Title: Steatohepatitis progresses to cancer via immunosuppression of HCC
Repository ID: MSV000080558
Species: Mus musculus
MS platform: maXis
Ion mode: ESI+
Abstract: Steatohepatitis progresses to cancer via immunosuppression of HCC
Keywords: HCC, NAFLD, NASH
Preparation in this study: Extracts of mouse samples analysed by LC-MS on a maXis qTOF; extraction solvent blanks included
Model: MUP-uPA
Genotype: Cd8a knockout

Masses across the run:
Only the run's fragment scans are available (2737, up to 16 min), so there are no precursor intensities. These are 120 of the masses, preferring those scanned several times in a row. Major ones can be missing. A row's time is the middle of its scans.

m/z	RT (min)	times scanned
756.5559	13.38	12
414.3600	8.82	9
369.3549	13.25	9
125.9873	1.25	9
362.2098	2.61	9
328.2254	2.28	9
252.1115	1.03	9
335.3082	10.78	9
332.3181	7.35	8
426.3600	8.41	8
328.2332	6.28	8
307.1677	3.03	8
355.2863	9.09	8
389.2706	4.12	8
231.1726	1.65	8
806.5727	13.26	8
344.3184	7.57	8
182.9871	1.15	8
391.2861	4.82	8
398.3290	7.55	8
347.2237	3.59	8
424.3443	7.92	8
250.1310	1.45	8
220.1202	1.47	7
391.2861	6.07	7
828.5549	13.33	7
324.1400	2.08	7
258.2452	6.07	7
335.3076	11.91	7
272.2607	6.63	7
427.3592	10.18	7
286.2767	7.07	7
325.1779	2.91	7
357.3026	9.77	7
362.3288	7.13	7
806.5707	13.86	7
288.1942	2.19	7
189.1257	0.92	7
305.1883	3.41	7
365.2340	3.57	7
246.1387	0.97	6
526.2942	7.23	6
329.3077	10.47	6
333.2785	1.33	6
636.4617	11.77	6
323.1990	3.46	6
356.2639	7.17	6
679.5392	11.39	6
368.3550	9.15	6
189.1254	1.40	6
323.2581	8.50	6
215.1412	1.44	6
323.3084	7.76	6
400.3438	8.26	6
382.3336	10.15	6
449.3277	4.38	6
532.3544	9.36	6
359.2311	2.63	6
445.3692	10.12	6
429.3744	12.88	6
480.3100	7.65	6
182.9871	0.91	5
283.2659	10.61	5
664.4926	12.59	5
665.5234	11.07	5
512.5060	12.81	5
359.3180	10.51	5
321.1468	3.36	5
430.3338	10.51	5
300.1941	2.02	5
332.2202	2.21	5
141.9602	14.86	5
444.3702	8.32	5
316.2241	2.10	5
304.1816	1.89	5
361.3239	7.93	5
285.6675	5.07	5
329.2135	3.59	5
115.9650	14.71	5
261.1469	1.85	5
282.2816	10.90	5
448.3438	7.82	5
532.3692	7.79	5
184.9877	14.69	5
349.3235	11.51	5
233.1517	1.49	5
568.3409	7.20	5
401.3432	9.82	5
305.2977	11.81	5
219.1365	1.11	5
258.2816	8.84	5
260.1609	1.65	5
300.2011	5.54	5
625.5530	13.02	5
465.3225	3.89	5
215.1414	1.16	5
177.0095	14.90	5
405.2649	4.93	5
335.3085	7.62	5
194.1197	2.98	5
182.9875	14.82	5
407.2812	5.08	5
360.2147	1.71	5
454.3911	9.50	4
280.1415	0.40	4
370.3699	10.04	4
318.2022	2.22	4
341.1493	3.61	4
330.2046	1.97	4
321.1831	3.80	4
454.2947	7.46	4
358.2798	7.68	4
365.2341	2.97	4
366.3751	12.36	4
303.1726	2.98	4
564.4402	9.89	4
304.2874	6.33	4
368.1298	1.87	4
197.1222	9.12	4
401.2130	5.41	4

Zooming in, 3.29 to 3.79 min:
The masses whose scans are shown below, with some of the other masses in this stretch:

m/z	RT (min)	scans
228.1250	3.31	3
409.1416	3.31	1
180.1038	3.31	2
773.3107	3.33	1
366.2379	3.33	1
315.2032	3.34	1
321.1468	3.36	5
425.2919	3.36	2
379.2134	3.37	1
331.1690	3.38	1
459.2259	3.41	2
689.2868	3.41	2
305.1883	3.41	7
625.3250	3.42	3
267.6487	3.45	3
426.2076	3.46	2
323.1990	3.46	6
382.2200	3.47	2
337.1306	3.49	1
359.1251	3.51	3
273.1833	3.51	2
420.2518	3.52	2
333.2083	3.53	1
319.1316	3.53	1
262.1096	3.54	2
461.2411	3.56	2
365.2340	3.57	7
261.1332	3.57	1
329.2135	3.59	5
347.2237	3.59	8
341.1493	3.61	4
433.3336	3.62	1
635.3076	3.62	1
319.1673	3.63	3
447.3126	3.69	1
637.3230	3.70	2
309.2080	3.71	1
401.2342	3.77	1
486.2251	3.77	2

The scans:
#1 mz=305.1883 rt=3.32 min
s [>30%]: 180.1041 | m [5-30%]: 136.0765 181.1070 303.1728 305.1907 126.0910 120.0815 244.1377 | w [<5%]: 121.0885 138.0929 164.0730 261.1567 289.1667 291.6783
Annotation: The ion is C17H25N2O3+. This scan alone may not settle the call.
Peak assignments:
305.1907 precursor
244.1377 C15H18NO2+ loss of C2H7NO
180.1041 C10H14NO2+
138.0929 C8H12NO+
136.0765 C8H10NO+
126.0910 C7H12NO+
121.0885 C5H13O3+
120.0815 C8H10N+

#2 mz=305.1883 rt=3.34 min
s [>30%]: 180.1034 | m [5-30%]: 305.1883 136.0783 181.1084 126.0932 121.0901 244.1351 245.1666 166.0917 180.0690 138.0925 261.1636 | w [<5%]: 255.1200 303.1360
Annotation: The ion is C17H25N2O3+. This scan alone may not settle the call.
Peak assignments:
305.1883 precursor
261.1636 C15H21N2O2+ loss of C2H4O
245.1666 C15H21N2O+ loss of C2H4O2
244.1351 C15H18NO2+ loss of C2H7NO
180.1034 C10H14NO2+
180.0690 C9H10NO3+
138.0925 C8H12NO+
136.0783 C8H10NO+
126.0932 C7H12NO+

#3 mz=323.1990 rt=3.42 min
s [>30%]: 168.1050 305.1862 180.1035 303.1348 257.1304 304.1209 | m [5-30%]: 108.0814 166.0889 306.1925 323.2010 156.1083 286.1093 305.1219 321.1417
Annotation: Best ion formula, uncertain: C17H27N2O4+. This spectrum alone may not be enough to confirm it.
Peak assignments:
323.2010 precursor
305.1862 C17H25N2O3+ loss of H2O
257.1304 C15H17N2O2+
180.1035 C10H14NO2+
168.1050 C9H14NO2+
166.0889 C9H12NO2+
108.0814 C7H10N+

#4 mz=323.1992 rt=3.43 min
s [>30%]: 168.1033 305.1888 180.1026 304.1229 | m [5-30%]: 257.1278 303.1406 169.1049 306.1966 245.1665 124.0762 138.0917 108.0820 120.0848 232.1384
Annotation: Candidate ion formulas, none certain: C17H27N2O4+ 0.80. Top candidate: [M+H]+ of C17H26N2O4. Assuming C17H27N2O4+: assigned ions: 305.1888 C17H25N2O3+, 257.1278 C15H17N2O2+, 245.1665 C15H21N2O+, 180.1026 C10H14NO2+, 168.1033 C9H14NO2+, 138.0917 C8H12NO+, 124.0762 C7H10NO+, 108.0820 C7H10N+. Losses from the precursor: H2O to 305.1888.

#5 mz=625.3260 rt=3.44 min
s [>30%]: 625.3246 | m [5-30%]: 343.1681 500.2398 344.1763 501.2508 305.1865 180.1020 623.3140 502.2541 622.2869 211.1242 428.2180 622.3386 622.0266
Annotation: Candidate ion formulas, none certain: C33H45N4O8+ 0.11.

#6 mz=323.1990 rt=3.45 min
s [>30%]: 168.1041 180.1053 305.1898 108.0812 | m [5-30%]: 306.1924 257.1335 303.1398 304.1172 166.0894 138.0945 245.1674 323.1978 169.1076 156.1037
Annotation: Best ion formula, uncertain: C17H27N2O4+.
Peak assignments:
323.1978 precursor
305.1898 C17H25N2O3+ loss of H2O
257.1335 C15H17N2O2+
245.1674 C15H21N2O+ loss of C2H6O3
180.1053 C10H14NO2+
168.1041 C9H14NO2+
166.0894 C9H12NO2+
156.1037 C8H14NO2+
108.0812 C7H10N+

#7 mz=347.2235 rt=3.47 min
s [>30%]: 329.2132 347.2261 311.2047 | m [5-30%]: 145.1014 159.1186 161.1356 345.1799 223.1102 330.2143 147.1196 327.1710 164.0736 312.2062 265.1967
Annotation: The ion is C21H31O4+.
Peak assignments:
347.2261 precursor
329.2132 C21H29O3+ loss of H2O
311.2047 C21H27O2+ loss of 2 H2O
265.1967 C20H25+
161.1356 C12H17+
159.1186 C12H15+
147.1196 C11H15+
145.1014 C11H13+

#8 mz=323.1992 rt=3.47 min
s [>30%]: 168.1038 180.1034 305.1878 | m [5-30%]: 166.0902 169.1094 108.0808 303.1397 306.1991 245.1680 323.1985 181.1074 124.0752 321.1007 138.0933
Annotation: Best ion formula, uncertain: C17H27N2O4+.
Peak assignments:
323.1985 precursor
305.1878 C17H25N2O3+ loss of H2O
245.1680 C15H21N2O+ loss of C2H6O3
180.1034 C10H14NO2+
168.1038 C9H14NO2+
138.0933 C8H12NO+
124.0752 C7H10NO+
108.0808 C7H10N+

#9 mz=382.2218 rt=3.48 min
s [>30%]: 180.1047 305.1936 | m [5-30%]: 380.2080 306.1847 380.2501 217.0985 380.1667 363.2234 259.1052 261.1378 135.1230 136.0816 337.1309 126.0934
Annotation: Tentatively candoxatrilat, COCCOCC(CC1(C(=O)NC2CCC(C(=O)O)CC2)CCCC1)C(=O)O (C20H33NO7, [M+H-H2O]+).
Possible structures for C20H33NO7 [M+H-H2O]+ (probability):
candoxatrilat, COCCOCC(CC1(C(=O)NC2CCC(C(=O)O)CC2)CCCC1)C(=O)O, p=58%
something else, p=42%
Peak assignments:
180.1047 C10H14NO2+
126.0934 C7H12NO+

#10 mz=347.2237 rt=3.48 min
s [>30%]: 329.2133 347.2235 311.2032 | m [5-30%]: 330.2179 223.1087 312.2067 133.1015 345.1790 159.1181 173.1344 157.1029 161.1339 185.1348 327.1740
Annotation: The ion is C21H31O4+.
Possible structures for C21H32O5 [M+H-H2O]+ (probability):
Tetrahydrocortisone, CC12CCC(O)CC1CCC1C2C(=O)CC2(C)C1CCC2(O)C(=O)CO, p=15%
something else, p=85%
Peak assignments:
347.2235 precursor
329.2133 C21H29O3+ loss of H2O
311.2032 C21H27O2+ loss of 2 H2O
185.1348 C14H17+
173.1344 C13H17+
161.1339 C12H17+
159.1181 C12H15+
157.1029 C12H13+
133.1015 C10H13+

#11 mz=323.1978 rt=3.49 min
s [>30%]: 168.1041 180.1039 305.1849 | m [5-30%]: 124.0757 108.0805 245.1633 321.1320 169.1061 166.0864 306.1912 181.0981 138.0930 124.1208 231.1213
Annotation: Best ion formula, uncertain: C17H27N2O4+.
Peak assignments:
305.1849 C17H25N2O3+ loss of H2O
181.0981 C9H13N2O2+
180.1039 C10H14NO2+
168.1041 C9H14NO2+
166.0864 C9H12NO2+
138.0930 C8H12NO+
124.0757 C7H10NO+
108.0805 C7H10N+

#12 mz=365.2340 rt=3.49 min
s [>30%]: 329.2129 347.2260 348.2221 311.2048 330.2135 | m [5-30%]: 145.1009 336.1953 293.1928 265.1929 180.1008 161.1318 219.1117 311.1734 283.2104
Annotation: The ion is C21H33O5+.
Possible structures for C21H32O5 [M+H]+ (probability):
Tetrahydrocortisone, CC12CCC(O)CC1CCC1C2C(=O)CC2(C)C1CCC2(O)C(=O)CO, p=20%
Tetrahydroaldosterone, CC12CCC(O)CC1CCC1C2C2CC3(C(O)O2)C(C(=O)CO)CCC13, p=4%
18-Hydroxy-11-dehydrotetrahydrocorticosterone, CC12CCC(O)CC1CCC1C2C(=O)CC2(CO)C(C(=O)CO)CCC12, p=4%
something else, p=72%
Peak assignments:
347.2260 C21H31O4+ loss of H2O
329.2129 C21H29O3+ loss of 2 H2O
311.2048 C21H27O2+ loss of 3 H2O
293.1928 C21H25O+
283.2104 C20H27O+
145.1009 C11H13+

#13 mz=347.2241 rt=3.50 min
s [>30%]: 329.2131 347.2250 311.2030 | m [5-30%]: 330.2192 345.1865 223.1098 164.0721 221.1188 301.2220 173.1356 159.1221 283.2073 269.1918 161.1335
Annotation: The ion is C21H31O4+.
Peak assignments:
347.2250 precursor
329.2131 C21H29O3+ loss of H2O
311.2030 C21H27O2+ loss of 2 H2O
301.2220 C20H29O2+ loss of CH2O2
283.2073 C20H27O+ loss of CH2O2 + H2O
269.1918 C19H25O+ loss of C2H6O3
221.1188 C13H17O3+
173.1356 C13H17+
161.1335 C12H17+

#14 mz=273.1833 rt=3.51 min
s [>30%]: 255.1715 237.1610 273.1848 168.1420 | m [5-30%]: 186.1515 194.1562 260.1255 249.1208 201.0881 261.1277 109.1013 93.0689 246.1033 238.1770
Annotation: C13H25N2O4+; most likely C13H24N2O4 as [M+H]+. No structure assigned. This scan alone may not settle the call.
Peak assignments:
273.1848 precursor
255.1715 C13H23N2O3+ loss of H2O
237.1610 C13H21N2O2+ loss of 2 H2O
201.0881 C8H13N2O4+ loss of C5H12
194.1562 C12H20NO+ loss of CH5NO3
186.1515 C10H20NO2+ loss of C3H5NO2
109.1013 C8H13+
93.0689 C7H9+

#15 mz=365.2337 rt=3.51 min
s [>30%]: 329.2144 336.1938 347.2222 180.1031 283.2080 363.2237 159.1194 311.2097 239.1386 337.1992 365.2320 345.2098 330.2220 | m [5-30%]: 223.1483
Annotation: The ion is C21H33O5+.
Possible structures for C21H32O5 [M+H]+ (probability):
Tetrahydroaldosterone, CC12CCC(O)CC1CCC1C2C2CC3(C(O)O2)C(C(=O)CO)CCC13, p=6%
Tetrahydrocortisone, CC12CCC(O)CC1CCC1C2C(=O)CC2(C)C1CCC2(O)C(=O)CO, p=5%
something else, p=89%
Peak assignments:
365.2320 precursor
347.2222 C21H31O4+ loss of H2O
329.2144 C21H29O3+ loss of 2 H2O
283.2080 C20H27O+
159.1194 C12H15+

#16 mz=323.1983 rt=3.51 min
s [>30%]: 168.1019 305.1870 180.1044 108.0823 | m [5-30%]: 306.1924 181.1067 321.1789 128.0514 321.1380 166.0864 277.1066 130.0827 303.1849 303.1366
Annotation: Candidate ion formulas, none certain: C17H27N2O4+ 0.71. Top candidate: [M+H]+ of C17H26N2O4. Assuming C17H27N2O4+: fragment formulas: 305.1870 C17H25N2O3+, 180.1044 C10H14NO2+, 168.1019 C9H14NO2+, 166.0864 C9H12NO2+, 128.0514 C9H6N+, 108.0823 C7H10N+. Losses from the precursor: H2O to 305.1870.

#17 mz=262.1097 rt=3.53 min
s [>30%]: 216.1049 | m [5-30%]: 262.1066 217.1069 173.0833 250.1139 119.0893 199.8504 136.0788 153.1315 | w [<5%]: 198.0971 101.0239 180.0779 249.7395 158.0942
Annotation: Best ion formula, uncertain: C14H16NO4+.
Peak assignments:
262.1066 precursor
216.1049 C13H14NO2+ loss of CH2O2
173.0833 C8H13O4+ loss of C6H3N
101.0239 C4H5O3+

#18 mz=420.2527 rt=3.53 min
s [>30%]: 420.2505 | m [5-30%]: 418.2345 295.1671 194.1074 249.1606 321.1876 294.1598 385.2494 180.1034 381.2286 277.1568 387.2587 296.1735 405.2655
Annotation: Best ion formula, uncertain: C22H34N3O5+. This scan alone may not settle the call.
Possible structures for C22H33N3O5 [M+H]+ (probability):
CN(Cc1ccccc1)C(=O)CC1OC(CNC(=O)NC2CCCCC2)C(O)C1O, p=19%
CCCCC(CN(O)C=O)C(=O)NC(C(=O)c1ccc(NC(C)=O)cc1)C(C)(C)C, p=6%
something else, p=75%
Peak assignments:
420.2505 precursor
295.1671 C15H23N2O4+
277.1568 C15H21N2O3+
249.1606 C14H21N2O2+
180.1034 C10H14NO2+

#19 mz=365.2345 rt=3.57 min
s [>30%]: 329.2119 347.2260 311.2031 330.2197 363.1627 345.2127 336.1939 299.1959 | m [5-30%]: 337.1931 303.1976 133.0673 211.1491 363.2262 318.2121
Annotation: The ion is C21H33O5+.

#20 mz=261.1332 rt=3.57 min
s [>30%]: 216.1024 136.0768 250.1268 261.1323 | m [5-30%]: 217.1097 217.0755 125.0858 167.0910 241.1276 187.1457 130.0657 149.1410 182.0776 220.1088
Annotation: Losses from the precursor: HF to 241.1276. Fragments with one fitting formula: 149.1410 C5H17N4O+.

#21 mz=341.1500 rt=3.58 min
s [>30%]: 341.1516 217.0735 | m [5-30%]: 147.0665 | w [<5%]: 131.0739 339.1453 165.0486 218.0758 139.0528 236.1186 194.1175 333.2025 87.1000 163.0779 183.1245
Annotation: C17H22N2NaO4+; most likely C17H22N2O4 as [M+Na]+. No structure assigned. Another ion of the same compound would help confirm this.
Peak assignments:
163.0779 C10H11O2+
147.0665 C6H11O4+

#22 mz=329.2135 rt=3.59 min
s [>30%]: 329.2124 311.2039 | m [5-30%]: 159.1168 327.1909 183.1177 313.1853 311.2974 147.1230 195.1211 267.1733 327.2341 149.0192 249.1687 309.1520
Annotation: Best ion formula, uncertain: C21H29O3+.

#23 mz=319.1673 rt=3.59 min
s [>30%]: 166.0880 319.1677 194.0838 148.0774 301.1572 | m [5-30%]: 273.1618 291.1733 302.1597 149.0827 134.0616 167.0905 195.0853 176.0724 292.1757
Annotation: Elutes with scan 21, and together they fit one molecule, C17H22N2O4, as [M+Na]+ there and [M+H]+ here. That would make the ion C17H23N2O4+.
Peak assignments:
319.1677 precursor
301.1572 C17H21N2O3+ loss of H2O
291.1733 C16H23N2O3+ loss of CO
273.1618 C16H21N2O2+ loss of CH2O2
194.0838 C10H12NO3+
176.0724 C10H10NO2+
166.0880 C9H12NO2+
148.0774 C9H10NO+
134.0616 C8H8NO+

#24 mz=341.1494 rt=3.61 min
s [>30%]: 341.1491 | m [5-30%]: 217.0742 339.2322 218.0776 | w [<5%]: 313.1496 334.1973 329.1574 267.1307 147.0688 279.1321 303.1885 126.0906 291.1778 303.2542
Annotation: Best ion formula, uncertain: C17H22N2NaO4+. Another ion of the same compound would help confirm this.

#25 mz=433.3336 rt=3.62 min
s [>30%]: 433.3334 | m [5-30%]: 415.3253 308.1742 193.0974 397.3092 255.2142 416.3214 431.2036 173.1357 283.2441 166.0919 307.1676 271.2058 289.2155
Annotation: The ion is C27H45O4+.

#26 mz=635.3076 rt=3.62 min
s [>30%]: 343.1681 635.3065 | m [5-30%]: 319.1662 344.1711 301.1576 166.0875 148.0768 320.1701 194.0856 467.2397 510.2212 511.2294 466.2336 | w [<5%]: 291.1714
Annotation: Best ion formula, uncertain: C34H43N4O8+.
Peak assignments:
635.3065 precursor
511.2294 C31H31N2O5+
510.2212 C28H32NO8+
466.2336 C26H32N3O5+
166.0875 C9H12NO2+
148.0768 C9H10NO+

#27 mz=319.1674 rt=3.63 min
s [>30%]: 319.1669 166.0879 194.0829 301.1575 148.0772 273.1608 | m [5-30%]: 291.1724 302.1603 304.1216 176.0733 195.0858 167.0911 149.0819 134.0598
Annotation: Comes out with scan 21, and together they fit one molecule, C17H22N2O4, as [M+Na]+ there and [M+H]+ here. That would make the ion C17H23N2O4+.
Peak assignments:
319.1669 precursor
301.1575 C17H21N2O3+ loss of H2O
291.1724 C16H23N2O3+ loss of CO
273.1608 C16H21N2O2+ loss of CH2O2
194.0829 C10H12NO3+
176.0733 C10H10NO2+
166.0879 C9H12NO2+
148.0772 C9H10NO+
134.0598 C8H8NO+

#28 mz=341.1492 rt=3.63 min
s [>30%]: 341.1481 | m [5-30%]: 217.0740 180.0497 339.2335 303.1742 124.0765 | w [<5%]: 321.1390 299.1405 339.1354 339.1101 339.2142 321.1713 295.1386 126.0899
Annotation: Best ion formula, uncertain: C17H22N2NaO4+. Another ion of the same compound would help confirm this.

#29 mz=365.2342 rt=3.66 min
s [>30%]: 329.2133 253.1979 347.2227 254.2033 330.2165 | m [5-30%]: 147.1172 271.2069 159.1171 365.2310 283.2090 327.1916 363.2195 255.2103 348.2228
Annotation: The ion is C21H33O5+. Class: Steroids and steroid derivatives.
Peak assignments:
365.2310 precursor
347.2227 C21H31O4+ loss of H2O
329.2133 C21H29O3+ loss of 2 H2O
283.2090 C20H27O+
271.2069 C19H27O+ loss of C2H6O4
255.2103 C19H27+
253.1979 C19H25+
159.1171 C12H15+
147.1172 C11H15+

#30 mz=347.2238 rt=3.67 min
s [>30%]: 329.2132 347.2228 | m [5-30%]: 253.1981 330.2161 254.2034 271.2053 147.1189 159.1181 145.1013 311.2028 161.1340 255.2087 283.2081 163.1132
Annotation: The ion is C21H31O4+. Class: Steroids and steroid derivatives.
Peak assignments:
347.2228 precursor
329.2132 C21H29O3+ loss of H2O
311.2028 C21H27O2+ loss of 2 H2O
283.2081 C20H27O+ loss of CH2O2 + H2O
271.2053 C19H27O+ loss of C2H4O3
253.1981 C19H25+ loss of C2H6O4
163.1132 C11H15O+
161.1340 C12H17+
159.1181 C12H15+
147.1189 C11H15+
145.1013 C11H13+

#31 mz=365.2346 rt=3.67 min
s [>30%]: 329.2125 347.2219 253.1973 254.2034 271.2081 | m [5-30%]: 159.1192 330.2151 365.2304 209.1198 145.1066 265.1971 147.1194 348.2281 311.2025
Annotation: The ion is C21H33O5+. Class: Steroids and steroid derivatives.
Peak assignments:
347.2219 C21H31O4+ loss of H2O
329.2125 C21H29O3+ loss of 2 H2O
311.2025 C21H27O2+ loss of 3 H2O
271.2081 C19H27O+ loss of C2H6O4
265.1971 C20H25+
253.1973 C19H25+
209.1198 C12H17O3+
159.1192 C12H15+
147.1194 C11H15+

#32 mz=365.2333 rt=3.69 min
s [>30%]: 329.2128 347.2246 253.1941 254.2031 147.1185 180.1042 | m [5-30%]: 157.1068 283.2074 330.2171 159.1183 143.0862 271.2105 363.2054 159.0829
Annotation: The ion is C21H33O5+.
Possible structures for C21H32O5 [M+H]+ (probability):
Tetrahydrocortisone, CC12CCC(O)CC1CCC1C2C(=O)CC2(C)C1CCC2(O)C(=O)CO, p=7%
5beta-dihydrocortisol, CC12CCC(=O)CC1CCC1C2C(O)CC2(C)C1CCC2(O)C(=O)CO, p=5%
3a,11b,21-Trihydroxy-20-oxo-5b-pregnan-18-al, CC12CCC(O)CC1CCC1C2C(O)CC2(C=O)C(C(=O)CO)CCC12, p=5%
something else, p=83%
Peak assignments:
347.2246 C21H31O4+ loss of H2O
329.2128 C21H29O3+ loss of 2 H2O
283.2074 C20H27O+
271.2105 C19H27O+ loss of C2H6O4
253.1941 C19H25+
159.1183 C12H15+
159.0829 C11H11O+
147.1185 C11H15+
143.0862 C11H11+

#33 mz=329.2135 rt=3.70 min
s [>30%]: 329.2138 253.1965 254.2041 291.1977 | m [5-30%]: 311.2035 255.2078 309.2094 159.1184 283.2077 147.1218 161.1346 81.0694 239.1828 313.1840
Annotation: Best ion formula, uncertain: C21H29O3+.
Peak assignments:
329.2138 precursor
313.1840 C20H25O3+ loss of CH4
311.2035 C21H27O2+ loss of H2O
291.1977 C18H27O3+ loss of C3H2
283.2077 C20H27O+ loss of CH2O2
253.1965 C19H25+ loss of C2H4O3
239.1828 C18H23+ loss of C3H6O3
161.1346 C12H17+
159.1184 C12H15+
81.0694 C6H9+

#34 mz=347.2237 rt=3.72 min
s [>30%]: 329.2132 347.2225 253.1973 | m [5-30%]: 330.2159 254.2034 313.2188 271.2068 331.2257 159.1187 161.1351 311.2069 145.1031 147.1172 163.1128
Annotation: The ion is C21H31O4+. Class: Steroids and steroid derivatives.
Peak assignments:
347.2225 precursor
329.2132 C21H29O3+ loss of H2O
271.2068 C19H27O+ loss of C2H4O3
253.1973 C19H25+ loss of C2H6O4
163.1128 C11H15O+
161.1351 C12H17+
159.1187 C12H15+
147.1172 C11H15+
145.1031 C11H13+

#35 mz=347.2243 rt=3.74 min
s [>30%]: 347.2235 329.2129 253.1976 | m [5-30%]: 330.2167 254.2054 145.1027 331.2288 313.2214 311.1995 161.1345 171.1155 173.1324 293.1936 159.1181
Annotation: The ion is C21H31O4+. Class: Steroids and steroid derivatives.
Peak assignments:
347.2235 precursor
329.2129 C21H29O3+ loss of H2O
311.1995 C21H27O2+ loss of 2 H2O
293.1936 C21H25O+ loss of 3 H2O
253.1976 C19H25+ loss of C2H6O4
173.1324 C13H17+
161.1345 C12H17+
159.1181 C12H15+
145.1027 C11H13+

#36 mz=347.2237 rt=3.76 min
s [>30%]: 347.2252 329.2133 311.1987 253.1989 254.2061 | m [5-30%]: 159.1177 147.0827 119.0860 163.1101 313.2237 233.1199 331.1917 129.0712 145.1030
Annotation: The ion is C21H31O4+.
Peak assignments:
347.2252 precursor
331.1917 C20H27O4+ loss of CH4
329.2133 C21H29O3+ loss of H2O
253.1989 C19H25+ loss of C2H6O4
233.1199 C14H17O3+
159.1177 C12H15+
147.0827 C10H11O+
145.1030 C11H13+
129.0712 C10H9+
119.0860 C9H11+

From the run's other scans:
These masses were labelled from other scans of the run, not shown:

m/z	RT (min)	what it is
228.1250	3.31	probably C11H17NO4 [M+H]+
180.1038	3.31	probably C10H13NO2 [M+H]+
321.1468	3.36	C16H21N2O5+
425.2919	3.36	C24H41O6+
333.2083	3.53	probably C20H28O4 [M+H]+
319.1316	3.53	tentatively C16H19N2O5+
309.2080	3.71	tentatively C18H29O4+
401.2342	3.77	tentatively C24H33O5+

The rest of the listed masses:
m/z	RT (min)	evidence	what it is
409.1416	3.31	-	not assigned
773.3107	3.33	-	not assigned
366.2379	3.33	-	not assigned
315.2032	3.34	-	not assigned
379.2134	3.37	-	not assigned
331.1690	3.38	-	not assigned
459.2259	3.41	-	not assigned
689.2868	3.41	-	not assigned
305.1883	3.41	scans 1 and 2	probably C17H25N2O3+
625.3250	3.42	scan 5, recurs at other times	not assigned (perhaps background, or a peak's tail)
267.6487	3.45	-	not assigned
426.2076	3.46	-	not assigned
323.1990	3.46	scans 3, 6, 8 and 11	tentatively C17H27N2O4+
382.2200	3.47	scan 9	tentatively candoxatrilat, C20H33NO7 [M+H-H2O]+
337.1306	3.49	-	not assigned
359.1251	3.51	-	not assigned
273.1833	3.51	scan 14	probably C13H24N2O4 [M+H]+
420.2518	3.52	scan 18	tentatively C22H34N3O5+
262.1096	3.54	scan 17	tentatively C14H16NO4+
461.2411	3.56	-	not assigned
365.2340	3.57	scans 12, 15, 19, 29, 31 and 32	C21H33O5+
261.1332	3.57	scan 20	not assigned
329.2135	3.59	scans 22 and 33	tentatively C21H29O3+
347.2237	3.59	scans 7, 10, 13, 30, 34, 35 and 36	C21H31O4+
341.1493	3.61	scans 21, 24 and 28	probably C17H22N2O4 [M+Na]+
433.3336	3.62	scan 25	probably C27H45O4+
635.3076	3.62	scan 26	tentatively C34H43N4O8+
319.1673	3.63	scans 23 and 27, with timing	probably [M+H]+ of the molecule that gives 341.1493 (C17H22N2O4)
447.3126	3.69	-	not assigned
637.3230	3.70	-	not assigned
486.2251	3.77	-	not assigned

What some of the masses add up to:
- At 3.61 min, 2 masses probably come from one molecule, C17H22N2O4: 341.1493 [M+Na]+ and 319.1673 [M+H]+.